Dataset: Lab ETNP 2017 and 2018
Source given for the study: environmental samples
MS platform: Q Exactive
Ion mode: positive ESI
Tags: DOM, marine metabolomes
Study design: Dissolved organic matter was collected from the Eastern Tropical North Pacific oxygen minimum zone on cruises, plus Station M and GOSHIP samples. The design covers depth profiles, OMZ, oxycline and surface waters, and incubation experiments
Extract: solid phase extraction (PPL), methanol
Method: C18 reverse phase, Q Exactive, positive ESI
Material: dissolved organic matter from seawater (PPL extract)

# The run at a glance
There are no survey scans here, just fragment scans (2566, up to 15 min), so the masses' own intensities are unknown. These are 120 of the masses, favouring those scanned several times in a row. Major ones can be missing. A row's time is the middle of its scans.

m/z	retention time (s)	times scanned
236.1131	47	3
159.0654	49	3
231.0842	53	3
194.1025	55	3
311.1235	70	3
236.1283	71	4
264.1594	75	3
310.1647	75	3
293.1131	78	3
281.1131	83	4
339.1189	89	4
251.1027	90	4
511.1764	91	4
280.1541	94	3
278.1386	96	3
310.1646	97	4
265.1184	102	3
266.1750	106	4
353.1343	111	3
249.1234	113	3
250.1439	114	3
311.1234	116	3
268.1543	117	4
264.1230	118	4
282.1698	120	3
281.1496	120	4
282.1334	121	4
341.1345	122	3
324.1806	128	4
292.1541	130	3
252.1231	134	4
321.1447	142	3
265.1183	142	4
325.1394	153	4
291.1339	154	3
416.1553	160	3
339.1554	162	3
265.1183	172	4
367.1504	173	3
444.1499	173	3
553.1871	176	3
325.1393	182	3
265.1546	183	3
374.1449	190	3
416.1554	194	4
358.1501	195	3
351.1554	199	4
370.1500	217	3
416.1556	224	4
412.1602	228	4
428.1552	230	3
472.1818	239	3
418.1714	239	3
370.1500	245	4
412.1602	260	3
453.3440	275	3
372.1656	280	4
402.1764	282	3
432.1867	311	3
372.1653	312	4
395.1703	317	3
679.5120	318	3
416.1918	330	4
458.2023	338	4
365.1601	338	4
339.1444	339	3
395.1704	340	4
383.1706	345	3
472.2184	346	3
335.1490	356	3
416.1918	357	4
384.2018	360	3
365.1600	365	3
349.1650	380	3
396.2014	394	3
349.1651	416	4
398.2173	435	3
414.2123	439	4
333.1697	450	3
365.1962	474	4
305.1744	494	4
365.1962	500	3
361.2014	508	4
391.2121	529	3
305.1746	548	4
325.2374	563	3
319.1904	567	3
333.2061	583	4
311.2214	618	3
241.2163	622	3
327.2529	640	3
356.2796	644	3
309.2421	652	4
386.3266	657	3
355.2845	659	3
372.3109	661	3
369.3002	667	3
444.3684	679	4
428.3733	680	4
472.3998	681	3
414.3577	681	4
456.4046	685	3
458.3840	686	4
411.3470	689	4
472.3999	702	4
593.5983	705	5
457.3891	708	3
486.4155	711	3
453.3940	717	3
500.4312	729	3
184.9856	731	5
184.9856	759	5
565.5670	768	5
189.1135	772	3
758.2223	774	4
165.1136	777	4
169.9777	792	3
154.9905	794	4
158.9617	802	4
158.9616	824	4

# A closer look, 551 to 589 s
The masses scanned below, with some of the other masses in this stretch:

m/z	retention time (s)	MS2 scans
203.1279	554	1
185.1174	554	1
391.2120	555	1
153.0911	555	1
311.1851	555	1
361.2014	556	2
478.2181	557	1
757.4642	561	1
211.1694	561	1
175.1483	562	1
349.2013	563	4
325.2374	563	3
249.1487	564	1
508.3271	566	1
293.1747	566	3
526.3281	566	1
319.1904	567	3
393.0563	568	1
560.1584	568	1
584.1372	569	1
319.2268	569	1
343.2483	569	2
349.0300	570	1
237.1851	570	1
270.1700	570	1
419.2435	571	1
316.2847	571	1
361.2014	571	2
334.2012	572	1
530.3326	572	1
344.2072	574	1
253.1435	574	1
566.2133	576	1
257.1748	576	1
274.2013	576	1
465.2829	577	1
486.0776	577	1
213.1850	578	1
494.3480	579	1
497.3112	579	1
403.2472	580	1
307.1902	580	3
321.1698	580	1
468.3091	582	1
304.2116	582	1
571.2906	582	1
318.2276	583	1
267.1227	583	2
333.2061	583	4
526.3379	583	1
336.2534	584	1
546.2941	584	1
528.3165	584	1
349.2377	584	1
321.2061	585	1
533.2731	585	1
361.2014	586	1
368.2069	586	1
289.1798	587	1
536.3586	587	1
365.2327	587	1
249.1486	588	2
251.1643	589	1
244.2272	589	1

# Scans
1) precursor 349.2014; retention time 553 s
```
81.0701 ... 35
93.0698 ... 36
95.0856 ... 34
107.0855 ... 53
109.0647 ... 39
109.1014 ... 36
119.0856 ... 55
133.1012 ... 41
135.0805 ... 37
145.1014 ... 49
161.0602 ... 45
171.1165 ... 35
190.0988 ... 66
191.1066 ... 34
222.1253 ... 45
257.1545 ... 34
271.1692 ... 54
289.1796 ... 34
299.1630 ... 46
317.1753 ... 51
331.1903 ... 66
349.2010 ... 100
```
Composition C20H29O5+; not identified further. Estimated probability 1.00.
Assigned peaks: m/z 349.2010 C20H29O5+ precursor; m/z 331.1903 C20H27O4+ loss of H2O; m/z 317.1753 C19H25O4+ loss of CH4O; m/z 299.1630 C19H23O3+; m/z 289.1796 C18H25O3+ loss of C2H4O2; m/z 271.1692 C18H23O2+ loss of C2H6O3; m/z 257.1545 C17H21O2+ loss of C3H8O3; m/z 222.1253 C13H18O3+•; m/z 191.1066 C12H15O2+ loss of C8H14O3; m/z 190.0988 C12H14O2+•; m/z 171.1165 C13H15+ loss of C7H14O5; m/z 161.0602 C10H9O2+ loss of C10H20O3; m/z 135.0805 C9H11O+; m/z 119.0856 C9H11+; m/z 109.1014 C8H13+; m/z 109.0647 C7H9O+; m/z 107.0855 C8H11+; m/z 95.0856 C7H11+; m/z 93.0698 C7H9+; m/z 81.0701 C6H9+

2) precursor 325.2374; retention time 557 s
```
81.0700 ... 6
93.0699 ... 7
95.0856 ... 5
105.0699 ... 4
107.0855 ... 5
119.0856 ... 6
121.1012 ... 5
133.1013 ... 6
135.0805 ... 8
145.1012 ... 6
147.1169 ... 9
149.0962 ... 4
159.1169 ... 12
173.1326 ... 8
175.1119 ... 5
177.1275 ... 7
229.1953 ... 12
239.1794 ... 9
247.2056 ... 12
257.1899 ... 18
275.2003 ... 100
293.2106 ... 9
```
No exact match. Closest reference: FA 18:2;O3 ([M+H-H2O]+ 311.2217), shifted by +14.0157 (+CH2). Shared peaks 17, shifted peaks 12. That gives C19H33O4+. The scaffold is a hypothesis.
Assigned peaks: m/z 293.2106 C18H29O3+ loss of CH4O; m/z 275.2003 C18H27O2+; m/z 257.1899 C18H25O+; m/z 239.1794 C18H23+; m/z 229.1953 C17H25+; m/z 177.1275 C12H17O+ loss of C7H16O3; m/z 173.1326 C13H17+; m/z 159.1169 C12H15+; m/z 149.0962 C10H13O+ loss of C9H20O3; m/z 147.1169 C11H15+ loss of C8H18O4; m/z 135.0805 C9H11O+ loss of C10H22O3; m/z 121.1012 C9H13+; m/z 119.0856 C9H11+; m/z 107.0855 C8H11+; m/z 105.0699 C8H9+; m/z 95.0856 C7H11+; m/z 93.0699 C7H9+; m/z 81.0700 C6H9+

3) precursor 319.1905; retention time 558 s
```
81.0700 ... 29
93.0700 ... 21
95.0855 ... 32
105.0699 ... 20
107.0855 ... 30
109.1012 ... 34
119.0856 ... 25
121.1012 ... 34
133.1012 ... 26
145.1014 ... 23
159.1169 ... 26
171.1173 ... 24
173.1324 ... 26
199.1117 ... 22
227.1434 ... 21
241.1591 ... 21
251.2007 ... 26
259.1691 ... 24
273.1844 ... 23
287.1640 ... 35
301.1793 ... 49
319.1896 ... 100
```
Composition C19H27O4+; not identified further. Estimated probability 1.00.
Assigned peaks: m/z 319.1896 C19H27O4+ precursor; m/z 301.1793 C19H25O3+ loss of H2O; m/z 287.1640 C18H23O3+ loss of CH4O; m/z 273.1844 C18H25O2+ loss of CH2O2; m/z 259.1691 C17H23O2+ loss of C2H4O2; m/z 241.1591 C17H21O+ loss of C2H6O3; m/z 227.1434 C16H19O+ loss of C3H8O3; m/z 199.1117 C14H15O+ loss of C5H12O3; m/z 173.1324 C13H17+ loss of C6H10O4; m/z 171.1173 C13H15+ loss of C6H12O4; m/z 159.1169 C12H15+ loss of C7H12O4; m/z 121.1012 C9H13+ loss of C10H14O4; m/z 119.0856 C9H11+; m/z 109.1012 C8H13+; m/z 107.0855 C8H11+; m/z 105.0699 C8H9+; m/z 95.0855 C7H11+; m/z 93.0700 C7H9+; m/z 81.0700 C6H9+

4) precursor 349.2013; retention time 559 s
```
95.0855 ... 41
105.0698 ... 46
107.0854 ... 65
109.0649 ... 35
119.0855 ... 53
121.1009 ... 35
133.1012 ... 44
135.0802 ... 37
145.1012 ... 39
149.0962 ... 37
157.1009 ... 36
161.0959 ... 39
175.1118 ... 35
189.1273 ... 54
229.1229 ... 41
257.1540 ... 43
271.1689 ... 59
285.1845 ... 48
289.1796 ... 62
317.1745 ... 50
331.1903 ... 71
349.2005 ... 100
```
Ion C20H29O5+, likely [M+H]+ of C20H28O5; structure open. Estimated probability 0.83.
Assigned peaks: m/z 349.2005 C20H29O5+ precursor; m/z 331.1903 C20H27O4+ loss of H2O; m/z 317.1745 C19H25O4+ loss of CH4O; m/z 289.1796 C18H25O3+ loss of C2H4O2; m/z 285.1845 C19H25O2+ loss of CH2O2 + H2O; m/z 271.1689 C18H23O2+ loss of C2H6O3; m/z 257.1540 C17H21O2+ loss of C3H8O3; m/z 229.1229 C15H17O2+ loss of C5H12O3; m/z 189.1273 C13H17O+ loss of C7H12O4; m/z 175.1118 C12H15O+ loss of C8H14O4; m/z 161.0959 C11H13O+ loss of C9H16O4; m/z 157.1009 C12H13+ loss of C8H16O5; m/z 149.0962 C10H13O+; m/z 135.0802 C9H11O+; m/z 121.1009 C9H13+; m/z 119.0855 C9H11+; m/z 109.0649 C7H9O+; m/z 107.0854 C8H11+; m/z 105.0698 C8H9+; m/z 95.0855 C7H11+

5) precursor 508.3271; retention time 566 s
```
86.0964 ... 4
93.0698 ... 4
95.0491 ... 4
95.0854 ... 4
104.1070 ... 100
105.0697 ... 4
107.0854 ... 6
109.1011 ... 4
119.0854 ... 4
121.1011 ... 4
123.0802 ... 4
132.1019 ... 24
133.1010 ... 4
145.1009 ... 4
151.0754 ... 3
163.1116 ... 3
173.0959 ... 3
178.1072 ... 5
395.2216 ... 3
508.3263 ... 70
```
Tentatively CCC=CCC=CCC=CCC=CCC=CCC(=O)OCC(O)COC(OCC[N+](C)(C)C)C(=O)[O-] or a related isomer (C28H45NO7, [M+H]+). Estimated probability 0.66.
Assigned peaks: m/z 508.3263 C28H46NO7+ precursor; m/z 178.1072 C7H16NO4+; m/z 132.1019 C6H14NO2+; m/z 121.1011 C9H13+; m/z 119.0854 C9H11+; m/z 107.0854 C8H11+; m/z 104.1070 C5H14NO+; m/z 93.0698 C7H9+

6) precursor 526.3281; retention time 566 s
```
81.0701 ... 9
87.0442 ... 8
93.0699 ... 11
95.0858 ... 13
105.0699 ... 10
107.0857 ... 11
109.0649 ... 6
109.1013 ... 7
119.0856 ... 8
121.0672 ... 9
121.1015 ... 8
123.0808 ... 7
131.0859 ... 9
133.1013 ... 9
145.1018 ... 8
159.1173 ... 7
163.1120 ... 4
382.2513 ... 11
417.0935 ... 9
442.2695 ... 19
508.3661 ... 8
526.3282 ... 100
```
Ion C30H44N3O5+, likely [M+H]+ of C30H43N3O5; structure open. This scan alone may not settle the call. Estimated probability 0.78.
Assigned peaks: m/z 526.3282 C30H44N3O5+ precursor; m/z 442.2695 C25H36N3O4+ loss of C5H8O; m/z 382.2513 C28H32N+; m/z 163.1120 C11H15O+; m/z 159.1173 C12H15+; m/z 131.0859 C10H11+; m/z 123.0808 C8H11O+; m/z 121.1015 C9H13+; m/z 119.0856 C9H11+; m/z 109.1013 C8H13+; m/z 109.0649 C7H9O+; m/z 107.0857 C8H11+; m/z 105.0699 C8H9+; m/z 95.0858 C7H11+; m/z 93.0699 C7H9+; m/z 87.0442 C4H7O2+; m/z 81.0701 C6H9+

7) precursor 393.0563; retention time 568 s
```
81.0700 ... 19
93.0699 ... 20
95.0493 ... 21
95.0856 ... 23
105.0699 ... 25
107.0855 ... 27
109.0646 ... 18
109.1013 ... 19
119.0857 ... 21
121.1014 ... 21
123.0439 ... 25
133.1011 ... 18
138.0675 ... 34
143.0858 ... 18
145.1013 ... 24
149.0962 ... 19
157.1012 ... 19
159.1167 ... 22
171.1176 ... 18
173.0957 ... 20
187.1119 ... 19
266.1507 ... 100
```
Small ions: 171.1176 C13H15+, 159.1167 C12H15+, 157.1012 C12H13+, 149.0962 C10H13O+, 143.0858 C11H11+, 123.0439 C7H7O2+, 121.1014 C9H13+, 119.0857 C9H11+, 109.1013 C8H13+, 109.0646 C7H9O+, 107.0855 C8H11+, 105.0699 C8H9+, 95.0856 C7H11+, 95.0493 C6H7O+, 93.0699 C7H9+, 81.0700 C6H9+.

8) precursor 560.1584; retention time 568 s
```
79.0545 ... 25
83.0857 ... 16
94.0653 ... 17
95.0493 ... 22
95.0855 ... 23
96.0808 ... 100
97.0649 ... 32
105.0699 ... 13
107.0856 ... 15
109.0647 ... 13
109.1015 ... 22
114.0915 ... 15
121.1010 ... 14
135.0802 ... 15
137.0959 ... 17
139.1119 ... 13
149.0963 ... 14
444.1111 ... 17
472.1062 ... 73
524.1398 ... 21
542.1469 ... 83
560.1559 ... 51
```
Ranked ion formulas (unconfirmed): C27H30NO10S+, score 0.82; C18H35KNO16+, score 0.10. Under C27H30NO10S+: fragment formulas: 542.1469 C27H28NO9S+, 524.1398 C27H26NO8S+, 472.1062 C23H22NO8S+, 444.1111 C22H22NO7S+, 149.0963 C10H13O+, 139.1119 C9H15O+, 137.0959 C9H13O+, 135.0802 C9H11O+, 121.1010 C9H13+, 114.0915 C6H12NO+, 109.1015 C8H13+, 109.0647 C7H9O+, 107.0856 C8H11+, 105.0699 C8H9+, 97.0649 C6H9O+, 96.0808 C6H10N+, 95.0855 C7H11+, 95.0493 C6H7O+, 94.0653 C6H8N+, 83.0857 C6H11+, 79.0545 C6H7+. Neutral losses: H2O to 542.1469.

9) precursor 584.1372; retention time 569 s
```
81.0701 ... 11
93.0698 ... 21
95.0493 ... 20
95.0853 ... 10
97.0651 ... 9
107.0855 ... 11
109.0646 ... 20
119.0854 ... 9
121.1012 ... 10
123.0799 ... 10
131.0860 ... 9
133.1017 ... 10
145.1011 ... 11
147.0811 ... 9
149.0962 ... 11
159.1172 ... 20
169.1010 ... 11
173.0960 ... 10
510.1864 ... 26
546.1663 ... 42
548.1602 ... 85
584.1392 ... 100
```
Neutral losses: HCl to 548.1602. Small ions: 169.1010 C13H13+, 159.1172 C12H15+, 149.0962 C10H13O+, 131.0860 C10H11+, 121.1012 C9H13+, 119.0854 C9H11+, 109.0646 C7H9O+, 107.0855 C8H11+, 97.0651 C6H9O+, 95.0853 C7H11+, 95.0493 C6H7O+, 93.0698 C7H9+, 81.0701 C6H9+.

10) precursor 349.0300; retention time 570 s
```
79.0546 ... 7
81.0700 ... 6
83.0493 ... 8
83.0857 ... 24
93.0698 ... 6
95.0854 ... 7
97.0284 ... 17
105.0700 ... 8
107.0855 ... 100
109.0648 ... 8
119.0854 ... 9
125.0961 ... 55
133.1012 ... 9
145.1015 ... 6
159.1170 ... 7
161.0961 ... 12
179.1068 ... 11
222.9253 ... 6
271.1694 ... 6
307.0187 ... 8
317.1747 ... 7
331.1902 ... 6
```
Ranked ion formulas (unconfirmed): C14H14BrN4O2+, score 0.09. Small ions: 125.0961 C8H13O+, 119.0854 C9H11+, 109.0648 C7H9O+, 107.0855 C8H11+, 105.0700 C8H9+, 97.0284 C5H5O2+, 95.0854 C7H11+, 93.0698 C7H9+, 83.0857 C6H11+, 83.0493 C5H7O+, 81.0700 C6H9+, 79.0546 C6H7+.

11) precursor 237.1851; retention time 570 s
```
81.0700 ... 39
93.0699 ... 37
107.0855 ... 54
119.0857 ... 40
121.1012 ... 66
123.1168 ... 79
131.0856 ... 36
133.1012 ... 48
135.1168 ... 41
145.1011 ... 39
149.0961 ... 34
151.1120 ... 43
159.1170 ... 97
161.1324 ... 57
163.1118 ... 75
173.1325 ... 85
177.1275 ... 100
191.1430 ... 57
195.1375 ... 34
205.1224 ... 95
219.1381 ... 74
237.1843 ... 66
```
Ion C15H25O2+, likely [M+H]+ of C15H24O2; structure open. Estimated probability 0.82.
Assigned peaks: m/z 237.1843 C15H25O2+ precursor; m/z 195.1375 C12H19O2+ loss of C3H6; m/z 191.1430 C13H19O+ loss of C2H6O; m/z 177.1275 C12H17O+ loss of C3H8O; m/z 173.1325 C13H17+; m/z 163.1118 C11H15O+ loss of C4H10O; m/z 161.1324 C12H17+ loss of C3H8O2; m/z 159.1170 C12H15+; m/z 151.1120 C10H15O+ loss of C5H10O; m/z 149.0961 C10H13O+ loss of C5H12O; m/z 135.1168 C10H15+ loss of C5H10O2; m/z 123.1168 C9H15+ loss of C6H10O2; m/z 121.1012 C9H13+ loss of C6H12O2; m/z 119.0857 C9H11+ loss of C6H14O2; m/z 107.0855 C8H11+ loss of C7H14O2; m/z 93.0699 C7H9+ loss of C8H16O2; m/z 81.0700 C6H9+ loss of C9H16O2

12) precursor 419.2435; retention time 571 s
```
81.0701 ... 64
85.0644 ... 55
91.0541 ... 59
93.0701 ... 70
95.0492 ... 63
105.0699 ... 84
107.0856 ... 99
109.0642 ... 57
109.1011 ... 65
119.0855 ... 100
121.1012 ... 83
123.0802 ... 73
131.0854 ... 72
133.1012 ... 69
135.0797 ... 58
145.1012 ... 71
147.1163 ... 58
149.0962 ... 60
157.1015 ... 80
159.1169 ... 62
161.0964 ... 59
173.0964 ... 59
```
Ion C24H35O6+, likely [M+H]+ of C24H34O6; structure open. Estimated probability 0.76.
Assigned peaks: m/z 173.0964 C12H13O+; m/z 161.0964 C11H13O+; m/z 159.1169 C12H15+; m/z 157.1015 C12H13+; m/z 149.0962 C10H13O+; m/z 147.1163 C11H15+; m/z 135.0797 C9H11O+; m/z 131.0854 C10H11+; m/z 123.0802 C8H11O+; m/z 121.1012 C9H13+; m/z 119.0855 C9H11+; m/z 109.1011 C8H13+; m/z 109.0642 C7H9O+; m/z 107.0856 C8H11+; m/z 105.0699 C8H9+; m/z 95.0492 C6H7O+; m/z 93.0701 C7H9+; m/z 91.0541 C7H7+; m/z 85.0644 C5H9O+; m/z 81.0701 C6H9+

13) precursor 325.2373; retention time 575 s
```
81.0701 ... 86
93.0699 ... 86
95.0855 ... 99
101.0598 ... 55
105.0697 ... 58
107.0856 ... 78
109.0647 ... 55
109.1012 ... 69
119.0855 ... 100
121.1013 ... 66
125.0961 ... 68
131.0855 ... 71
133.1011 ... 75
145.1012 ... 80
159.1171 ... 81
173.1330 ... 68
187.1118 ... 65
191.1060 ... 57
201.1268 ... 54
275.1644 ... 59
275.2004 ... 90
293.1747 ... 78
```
Ion C19H33O4+, likely [M+H]+ of C19H32O4; structure open. Estimated probability 0.83.
Assigned peaks: m/z 275.2004 C18H27O2+; m/z 173.1330 C13H17+; m/z 159.1171 C12H15+; m/z 131.0855 C10H11+; m/z 125.0961 C8H13O+; m/z 121.1013 C9H13+; m/z 119.0855 C9H11+; m/z 109.1012 C8H13+; m/z 109.0647 C7H9O+; m/z 107.0856 C8H11+; m/z 105.0697 C8H9+; m/z 101.0598 C5H9O2+; m/z 95.0855 C7H11+; m/z 93.0699 C7H9+; m/z 81.0701 C6H9+

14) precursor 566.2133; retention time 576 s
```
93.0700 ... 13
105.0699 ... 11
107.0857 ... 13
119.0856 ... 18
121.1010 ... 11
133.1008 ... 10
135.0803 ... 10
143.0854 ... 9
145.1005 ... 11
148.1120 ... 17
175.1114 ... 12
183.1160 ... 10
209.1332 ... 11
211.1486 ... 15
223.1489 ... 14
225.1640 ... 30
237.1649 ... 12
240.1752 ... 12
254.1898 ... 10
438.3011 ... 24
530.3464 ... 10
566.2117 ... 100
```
Small ions: 148.1120 C10H14N+, 143.0854 C11H11+, 135.0803 C9H11O+, 121.1010 C9H13+, 119.0856 C9H11+, 107.0857 C8H11+, 105.0699 C8H9+, 93.0700 C7H9+.

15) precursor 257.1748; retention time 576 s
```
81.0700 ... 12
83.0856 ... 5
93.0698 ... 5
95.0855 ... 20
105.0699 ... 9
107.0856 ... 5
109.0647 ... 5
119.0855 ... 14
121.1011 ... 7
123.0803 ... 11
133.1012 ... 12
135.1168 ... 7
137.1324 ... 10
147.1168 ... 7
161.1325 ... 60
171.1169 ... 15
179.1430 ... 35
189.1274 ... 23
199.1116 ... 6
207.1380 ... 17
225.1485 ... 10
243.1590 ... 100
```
A weak lead: FA 13:2;O2 methyl ester, C14H24O4, [M+H]+. Estimated probability 0.56.
Assigned peaks: m/z 243.1590 C13H23O4+ loss of CH2; m/z 225.1485 C13H21O3+ loss of CH4O; m/z 207.1380 C13H19O2+; m/z 189.1274 C13H17O+; m/z 179.1430 C12H19O+ loss of C2H6O3; m/z 171.1169 C13H15+; m/z 161.1325 C12H17+; m/z 147.1168 C11H15+; m/z 137.1324 C10H17+ loss of C4H8O4; m/z 135.1168 C10H15+ loss of C4H10O4; m/z 123.0803 C8H11O+ loss of C6H14O3; m/z 121.1011 C9H13+ loss of C5H12O4; m/z 119.0855 C9H11+; m/z 109.0647 C7H9O+ loss of C7H16O3; m/z 107.0856 C8H11+ loss of C6H14O4; m/z 105.0699 C8H9+; m/z 95.0855 C7H11+ loss of C7H14O4; m/z 93.0698 C7H9+ loss of C7H16O4; m/z 83.0856 C6H11+ loss of C8H14O4; m/z 81.0700 C6H9+ loss of C8H16O4

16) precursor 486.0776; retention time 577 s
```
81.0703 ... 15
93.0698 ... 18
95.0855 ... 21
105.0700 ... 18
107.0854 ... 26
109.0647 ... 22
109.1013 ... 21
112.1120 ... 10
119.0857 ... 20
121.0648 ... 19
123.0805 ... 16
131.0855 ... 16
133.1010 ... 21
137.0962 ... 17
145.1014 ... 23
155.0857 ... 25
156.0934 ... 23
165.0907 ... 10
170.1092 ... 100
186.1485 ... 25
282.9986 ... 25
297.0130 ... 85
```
Ranked ion formulas (unconfirmed): C17H22NNaO12P+, score 0.12. Neutral losses: C8H13NO5 to 282.9986. Small ions: 155.0857 C12H11+, 137.0962 C9H13O+, 131.0855 C10H11+, 123.0805 C8H11O+, 121.0648 C8H9O+, 119.0857 C9H11+, 112.1120 C7H14N+, 109.1013 C8H13+, 109.0647 C7H9O+, 107.0854 C8H11+, 105.0700 C8H9+, 95.0855 C7H11+, 93.0698 C7H9+, 81.0703 C6H9+.

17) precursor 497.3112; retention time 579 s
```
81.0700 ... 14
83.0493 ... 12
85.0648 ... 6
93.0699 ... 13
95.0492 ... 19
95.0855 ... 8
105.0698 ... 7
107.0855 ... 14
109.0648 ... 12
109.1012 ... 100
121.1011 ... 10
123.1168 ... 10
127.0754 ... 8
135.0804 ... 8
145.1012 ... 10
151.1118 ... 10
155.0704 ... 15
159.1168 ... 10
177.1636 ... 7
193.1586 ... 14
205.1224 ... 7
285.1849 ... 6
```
Ion C27H45O8+, likely [M+H]+ of C27H44O8; structure open. Estimated probability 0.85.
Assigned peaks: m/z 205.1224 C13H17O2+; m/z 193.1586 C13H21O+; m/z 177.1636 C13H21+; m/z 159.1168 C12H15+; m/z 155.0704 C8H11O3+; m/z 151.1118 C10H15O+; m/z 135.0804 C9H11O+; m/z 127.0754 C7H11O2+; m/z 123.1168 C9H15+; m/z 121.1011 C9H13+; m/z 109.1012 C8H13+; m/z 109.0648 C7H9O+; m/z 107.0855 C8H11+; m/z 105.0698 C8H9+; m/z 95.0855 C7H11+; m/z 95.0492 C6H7O+; m/z 93.0699 C7H9+; m/z 85.0648 C5H9O+; m/z 83.0493 C5H7O+; m/z 81.0700 C6H9+

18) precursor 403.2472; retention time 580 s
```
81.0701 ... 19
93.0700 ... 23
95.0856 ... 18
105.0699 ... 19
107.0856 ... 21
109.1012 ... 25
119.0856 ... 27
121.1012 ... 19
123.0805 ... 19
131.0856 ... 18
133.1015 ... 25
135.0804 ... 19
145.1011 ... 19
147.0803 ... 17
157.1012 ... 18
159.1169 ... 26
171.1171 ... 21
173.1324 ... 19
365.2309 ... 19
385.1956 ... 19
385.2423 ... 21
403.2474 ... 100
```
Ion formula probably C24H35O5+. Estimated probability 0.82.
Assigned peaks: m/z 403.2474 C24H35O5+ precursor; m/z 365.2309 C21H33O5+ loss of C3H2; m/z 173.1324 C13H17+; m/z 171.1171 C13H15+; m/z 159.1169 C12H15+; m/z 157.1012 C12H13+; m/z 147.0803 C10H11O+; m/z 135.0804 C9H11O+; m/z 131.0856 C10H11+; m/z 123.0805 C8H11O+; m/z 121.1012 C9H13+; m/z 119.0856 C9H11+; m/z 109.1012 C8H13+; m/z 107.0856 C8H11+; m/z 105.0699 C8H9+; m/z 95.0856 C7H11+; m/z 93.0700 C7H9+; m/z 81.0701 C6H9+

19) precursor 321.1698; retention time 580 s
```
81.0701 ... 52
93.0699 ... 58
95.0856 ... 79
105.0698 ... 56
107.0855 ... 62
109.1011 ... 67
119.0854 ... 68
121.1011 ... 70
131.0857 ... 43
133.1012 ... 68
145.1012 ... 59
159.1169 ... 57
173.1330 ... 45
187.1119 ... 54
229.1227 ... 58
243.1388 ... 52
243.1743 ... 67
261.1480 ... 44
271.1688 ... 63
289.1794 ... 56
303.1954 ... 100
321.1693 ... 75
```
Composition C18H25O5+; not identified further. Estimated probability 1.00.
Assigned peaks: m/z 321.1693 C18H25O5+ precursor; m/z 261.1480 C16H21O3+ loss of C2H4O2; m/z 243.1743 C17H23O+ loss of CH2O4; m/z 243.1388 C16H19O2+ loss of C2H6O3; m/z 229.1227 C15H17O2+ loss of C3H8O3; m/z 187.1119 C13H15O+ loss of C5H10O4; m/z 173.1330 C13H17+ loss of C5H8O5; m/z 159.1169 C12H15+ loss of C6H10O5; m/z 131.0857 C10H11+ loss of C8H14O5; m/z 121.1011 C9H13+; m/z 119.0854 C9H11+; m/z 109.1011 C8H13+; m/z 107.0855 C8H11+; m/z 105.0698 C8H9+; m/z 95.0856 C7H11+; m/z 93.0699 C7H9+; m/z 81.0701 C6H9+

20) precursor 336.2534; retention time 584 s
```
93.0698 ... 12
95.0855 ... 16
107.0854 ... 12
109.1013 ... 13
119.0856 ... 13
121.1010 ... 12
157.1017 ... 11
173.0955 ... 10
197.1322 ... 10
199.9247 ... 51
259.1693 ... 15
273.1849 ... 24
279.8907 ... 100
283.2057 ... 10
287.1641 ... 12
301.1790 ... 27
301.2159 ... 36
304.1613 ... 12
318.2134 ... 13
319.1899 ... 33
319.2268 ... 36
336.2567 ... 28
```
Ion C20H34NO3+, likely [M+NH4]+ of C20H30O3; structure open.

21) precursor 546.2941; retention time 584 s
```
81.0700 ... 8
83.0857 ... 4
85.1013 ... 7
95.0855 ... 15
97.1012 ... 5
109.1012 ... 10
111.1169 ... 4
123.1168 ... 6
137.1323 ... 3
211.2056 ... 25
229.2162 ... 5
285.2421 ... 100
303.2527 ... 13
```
A weak lead: SQMG 14:0, C23H44O11S, [M+NH4]+. Estimated probability 0.67.
Assigned peaks: m/z 303.2527 C17H35O4+; m/z 285.2421 C17H33O3+; m/z 229.2162 C14H29O2+; m/z 211.2056 C14H27O+; m/z 123.1168 C9H15+; m/z 111.1169 C8H15+; m/z 109.1012 C8H13+; m/z 97.1012 C7H13+; m/z 95.0855 C7H11+; m/z 85.1013 C6H13+; m/z 83.0857 C6H11+; m/z 81.0700 C6H9+

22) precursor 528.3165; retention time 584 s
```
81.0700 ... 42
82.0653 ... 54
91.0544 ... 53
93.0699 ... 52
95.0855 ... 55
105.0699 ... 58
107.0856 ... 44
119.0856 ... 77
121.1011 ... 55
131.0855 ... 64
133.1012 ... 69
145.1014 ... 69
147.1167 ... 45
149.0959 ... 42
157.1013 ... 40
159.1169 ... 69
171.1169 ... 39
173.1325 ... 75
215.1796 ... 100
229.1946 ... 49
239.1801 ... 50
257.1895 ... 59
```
Ion formula probably C27H46NO9+. Estimated probability 0.60.
Assigned peaks: m/z 257.1895 C18H25O+; m/z 239.1801 C18H23+; m/z 229.1946 C17H25+; m/z 215.1796 C16H23+; m/z 173.1325 C13H17+; m/z 171.1169 C13H15+; m/z 159.1169 C12H15+; m/z 157.1013 C12H13+; m/z 149.0959 C10H13O+; m/z 147.1167 C11H15+; m/z 131.0855 C10H11+; m/z 121.1011 C9H13+; m/z 119.0856 C9H11+; m/z 107.0856 C8H11+; m/z 105.0699 C8H9+; m/z 95.0855 C7H11+; m/z 93.0699 C7H9+; m/z 91.0544 C7H7+; m/z 81.0700 C6H9+

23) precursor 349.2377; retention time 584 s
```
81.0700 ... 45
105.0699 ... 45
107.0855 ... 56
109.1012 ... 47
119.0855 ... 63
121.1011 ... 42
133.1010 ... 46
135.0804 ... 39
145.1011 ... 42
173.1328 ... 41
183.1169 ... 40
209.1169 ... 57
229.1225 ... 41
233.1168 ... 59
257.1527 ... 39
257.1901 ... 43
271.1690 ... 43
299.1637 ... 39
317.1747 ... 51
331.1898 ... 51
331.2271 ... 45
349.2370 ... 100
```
Ion C21H33O4+, likely [M+H]+ of C21H32O4; structure open. Estimated probability 0.85.
Assigned peaks: m/z 349.2370 C21H33O4+ precursor; m/z 331.2271 C21H31O3+ loss of H2O; m/z 271.1690 C18H23O2+; m/z 257.1901 C18H25O+ loss of C3H8O3; m/z 233.1168 C14H17O3+ loss of C7H16O; m/z 209.1169 C12H17O3+ loss of C9H16O; m/z 183.1169 C14H15+; m/z 173.1328 C13H17+ loss of C8H16O4; m/z 135.0804 C9H11O+; m/z 121.1011 C9H13+; m/z 119.0855 C9H11+; m/z 109.1012 C8H13+; m/z 107.0855 C8H11+; m/z 105.0699 C8H9+; m/z 81.0700 C6H9+

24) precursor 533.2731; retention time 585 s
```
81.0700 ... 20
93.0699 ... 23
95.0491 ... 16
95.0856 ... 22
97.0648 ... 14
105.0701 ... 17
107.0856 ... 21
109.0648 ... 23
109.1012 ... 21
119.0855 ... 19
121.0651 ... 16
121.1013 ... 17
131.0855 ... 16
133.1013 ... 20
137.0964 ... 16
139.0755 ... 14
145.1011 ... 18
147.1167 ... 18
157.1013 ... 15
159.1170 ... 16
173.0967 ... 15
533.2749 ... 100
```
Ion C27H42NaO9+, likely [M+Na]+ of C27H42O9; structure open. This scan alone may not settle the call. Estimated probability 0.89.
Assigned peaks: m/z 533.2749 C27H42NaO9+ precursor; m/z 173.0967 C12H13O+; m/z 159.1170 C12H15+; m/z 157.1013 C12H13+; m/z 147.1167 C11H15+; m/z 139.0755 C8H11O2+; m/z 137.0964 C9H13O+; m/z 131.0855 C10H11+; m/z 121.1013 C9H13+; m/z 121.0651 C8H9O+; m/z 119.0855 C9H11+; m/z 109.1012 C8H13+; m/z 109.0648 C7H9O+; m/z 107.0856 C8H11+; m/z 105.0701 C8H9+; m/z 97.0648 C6H9O+; m/z 95.0856 C7H11+; m/z 95.0491 C6H7O+; m/z 93.0699 C7H9+; m/z 81.0700 C6H9+

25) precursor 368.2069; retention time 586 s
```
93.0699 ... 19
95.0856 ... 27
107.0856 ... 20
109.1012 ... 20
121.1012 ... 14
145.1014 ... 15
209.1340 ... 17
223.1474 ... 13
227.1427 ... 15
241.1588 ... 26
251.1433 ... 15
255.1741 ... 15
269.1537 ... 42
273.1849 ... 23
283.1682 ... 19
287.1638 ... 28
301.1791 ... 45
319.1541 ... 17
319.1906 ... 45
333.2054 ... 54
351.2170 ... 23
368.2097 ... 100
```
Ion C19H30NO6+, likely [M+NH4]+ of C19H26O6; structure open. Estimated probability 0.93.
Assigned peaks: m/z 368.2097 C19H30NO6+ precursor; m/z 319.1541 C18H23O5+; m/z 287.1638 C18H23O3+; m/z 273.1849 C18H25O2+ loss of CH5NO4; m/z 269.1537 C18H21O2+; m/z 255.1741 C18H23O+; m/z 251.1433 C18H19O+; m/z 241.1588 C17H21O+; m/z 227.1427 C16H19O+; m/z 223.1474 C17H19+; m/z 121.1012 C9H13+; m/z 109.1012 C8H13+; m/z 107.0856 C8H11+; m/z 95.0856 C7H11+; m/z 93.0699 C7H9+

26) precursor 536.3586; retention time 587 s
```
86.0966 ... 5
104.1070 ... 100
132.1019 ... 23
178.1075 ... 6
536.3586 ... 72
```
Likely LDGCC 20:5, CCC=CCC=CCC=CCC=CCC=CCCCC(=O)OCC(O)COC(OCC[N+](C)(C)C)C(=O)[O-] or a close isomer (C30H49NO7, [M+H]+). This scan alone may not settle the call. Estimated probability 0.70.
Candidates for C30H49NO7 [M+H]+, with the chance of each: LDGCC 20:5, CCC=CCC=CCC=CCC=CCC=CCCCC(=O)OCC(O)COC(OCC[N+](C)(C)C)C(=O)[O-] 19%; not listed 81%
Assigned peaks: m/z 536.3586 C30H50NO7+ precursor; m/z 178.1075 C7H16NO4+; m/z 132.1019 C6H14NO2+; m/z 104.1070 C5H14NO+; m/z 86.0966 C5H12N+

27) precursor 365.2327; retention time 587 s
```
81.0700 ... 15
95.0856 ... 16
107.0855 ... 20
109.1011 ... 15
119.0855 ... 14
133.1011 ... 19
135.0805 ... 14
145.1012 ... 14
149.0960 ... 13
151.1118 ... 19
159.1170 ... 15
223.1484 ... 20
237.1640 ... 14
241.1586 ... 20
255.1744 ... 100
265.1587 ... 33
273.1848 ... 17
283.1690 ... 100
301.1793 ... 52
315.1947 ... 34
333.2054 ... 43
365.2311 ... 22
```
Ion C21H33O5+, likely [M+H]+ of C21H32O5; structure open. Estimated probability 0.88.
Assigned peaks: m/z 365.2311 C21H33O5+ precursor; m/z 333.2054 C20H29O4+ loss of CH4O; m/z 315.1947 C20H27O3+; m/z 301.1793 C19H25O3+; m/z 283.1690 C19H23O2+; m/z 273.1848 C18H25O2+ loss of C3H8O3; m/z 265.1587 C19H21O+; m/z 255.1744 C18H23O+; m/z 237.1640 C18H21+; m/z 159.1170 C12H15+; m/z 151.1118 C10H15O+; m/z 149.0960 C10H13O+; m/z 135.0805 C9H11O+; m/z 119.0855 C9H11+; m/z 109.1011 C8H13+; m/z 107.0855 C8H11+; m/z 95.0856 C7H11+; m/z 81.0700 C6H9+

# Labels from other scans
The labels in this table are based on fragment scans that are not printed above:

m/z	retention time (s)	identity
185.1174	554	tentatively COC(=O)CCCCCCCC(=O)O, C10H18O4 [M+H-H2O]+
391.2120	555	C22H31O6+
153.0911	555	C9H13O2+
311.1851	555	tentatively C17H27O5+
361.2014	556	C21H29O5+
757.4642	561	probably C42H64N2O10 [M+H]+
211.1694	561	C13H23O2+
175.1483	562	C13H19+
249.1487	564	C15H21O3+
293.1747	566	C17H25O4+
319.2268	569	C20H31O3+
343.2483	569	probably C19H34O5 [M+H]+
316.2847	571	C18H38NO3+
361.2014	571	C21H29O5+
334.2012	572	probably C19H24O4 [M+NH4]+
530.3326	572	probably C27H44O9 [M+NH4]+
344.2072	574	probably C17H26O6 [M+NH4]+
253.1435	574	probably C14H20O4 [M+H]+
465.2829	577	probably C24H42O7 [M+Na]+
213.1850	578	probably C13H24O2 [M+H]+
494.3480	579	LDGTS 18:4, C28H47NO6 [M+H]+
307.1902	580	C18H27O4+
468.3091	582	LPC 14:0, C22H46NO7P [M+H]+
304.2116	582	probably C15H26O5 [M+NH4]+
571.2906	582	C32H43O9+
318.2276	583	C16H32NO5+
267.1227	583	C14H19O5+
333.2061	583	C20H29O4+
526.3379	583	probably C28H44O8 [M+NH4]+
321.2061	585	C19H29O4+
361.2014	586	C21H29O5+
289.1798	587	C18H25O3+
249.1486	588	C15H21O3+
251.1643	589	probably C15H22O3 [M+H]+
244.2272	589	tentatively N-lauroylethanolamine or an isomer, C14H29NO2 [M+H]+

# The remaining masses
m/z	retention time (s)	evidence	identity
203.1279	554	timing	probably [M+H]+ of the molecule that gives 185.1174 (tentatively COC(=O)CCCCCCCC(=O)O)
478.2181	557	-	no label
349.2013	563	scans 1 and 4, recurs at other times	probably C20H28O5 [M+H]+ (perhaps background, or a peak's tail)
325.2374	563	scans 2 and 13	probably C19H32O4 [M+H]+
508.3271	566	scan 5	tentatively CCC=CCC=CCC=CCC=CCC=CCC(=O)OCC(O)COC(OCC[N+](C)(C)C)C(=O)[O-] or an isomer, C28H45NO7 [M+H]+
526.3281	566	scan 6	probably C30H43N3O5 [M+H]+
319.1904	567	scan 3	C19H27O4+
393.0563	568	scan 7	no label
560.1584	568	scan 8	no label
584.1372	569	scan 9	no label
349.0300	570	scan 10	no label
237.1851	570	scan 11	probably C15H24O2 [M+H]+
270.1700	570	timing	probably [M+NH4]+ of the molecule that gives 253.1435 (C14H20O4)
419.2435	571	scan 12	probably C24H34O6 [M+H]+
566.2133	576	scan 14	no label
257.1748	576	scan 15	tentatively FA 13:2;O2 methyl ester, C14H24O4 [M+H]+
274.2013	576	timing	probably [M+NH4]+ of the molecule that gives 257.1748 (tentatively FA 13:2;O2 methyl ester)
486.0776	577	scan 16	no label
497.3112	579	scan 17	probably C27H44O8 [M+H]+
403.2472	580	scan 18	tentatively C24H35O5+
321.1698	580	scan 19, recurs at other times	C18H25O5+ (perhaps background, or a peak's tail)
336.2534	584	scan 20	probably C20H30O3 [M+NH4]+
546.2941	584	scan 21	tentatively SQMG 14:0, C23H44O11S [M+NH4]+
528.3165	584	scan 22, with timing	probably [M+NH4]+ of the molecule that gives 533.2731 (C27H42O9)
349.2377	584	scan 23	probably C21H32O4 [M+H]+
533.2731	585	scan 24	probably C27H42O9 [M+Na]+
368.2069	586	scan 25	probably C19H26O6 [M+NH4]+
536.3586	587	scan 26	likely LDGCC 20:5 or an isomer, C30H49NO7 [M+H]+
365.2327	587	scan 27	probably C21H32O5 [M+H]+

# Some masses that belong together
- At 554 s, 2 masses probably come from one molecule, tentatively COC(=O)CCCCCCCC(=O)O (C10H18O4): 185.1174 [M+H-H2O]+ and 203.1279 [M+H]+.
- At 574 s, 2 masses probably come from one molecule, C14H20O4: 253.1435 [M+H]+ and 270.1700 [M+NH4]+.
- At 576 s, 2 masses probably come from one molecule, tentatively FA 13:2;O2 methyl ester (C14H24O4): 257.1748 [M+H]+ and 274.2013 [M+NH4]+.
- At 585 s, 2 masses probably come from one molecule, C27H42O9: 533.2731 [M+Na]+ and 528.3165 [M+NH4]+.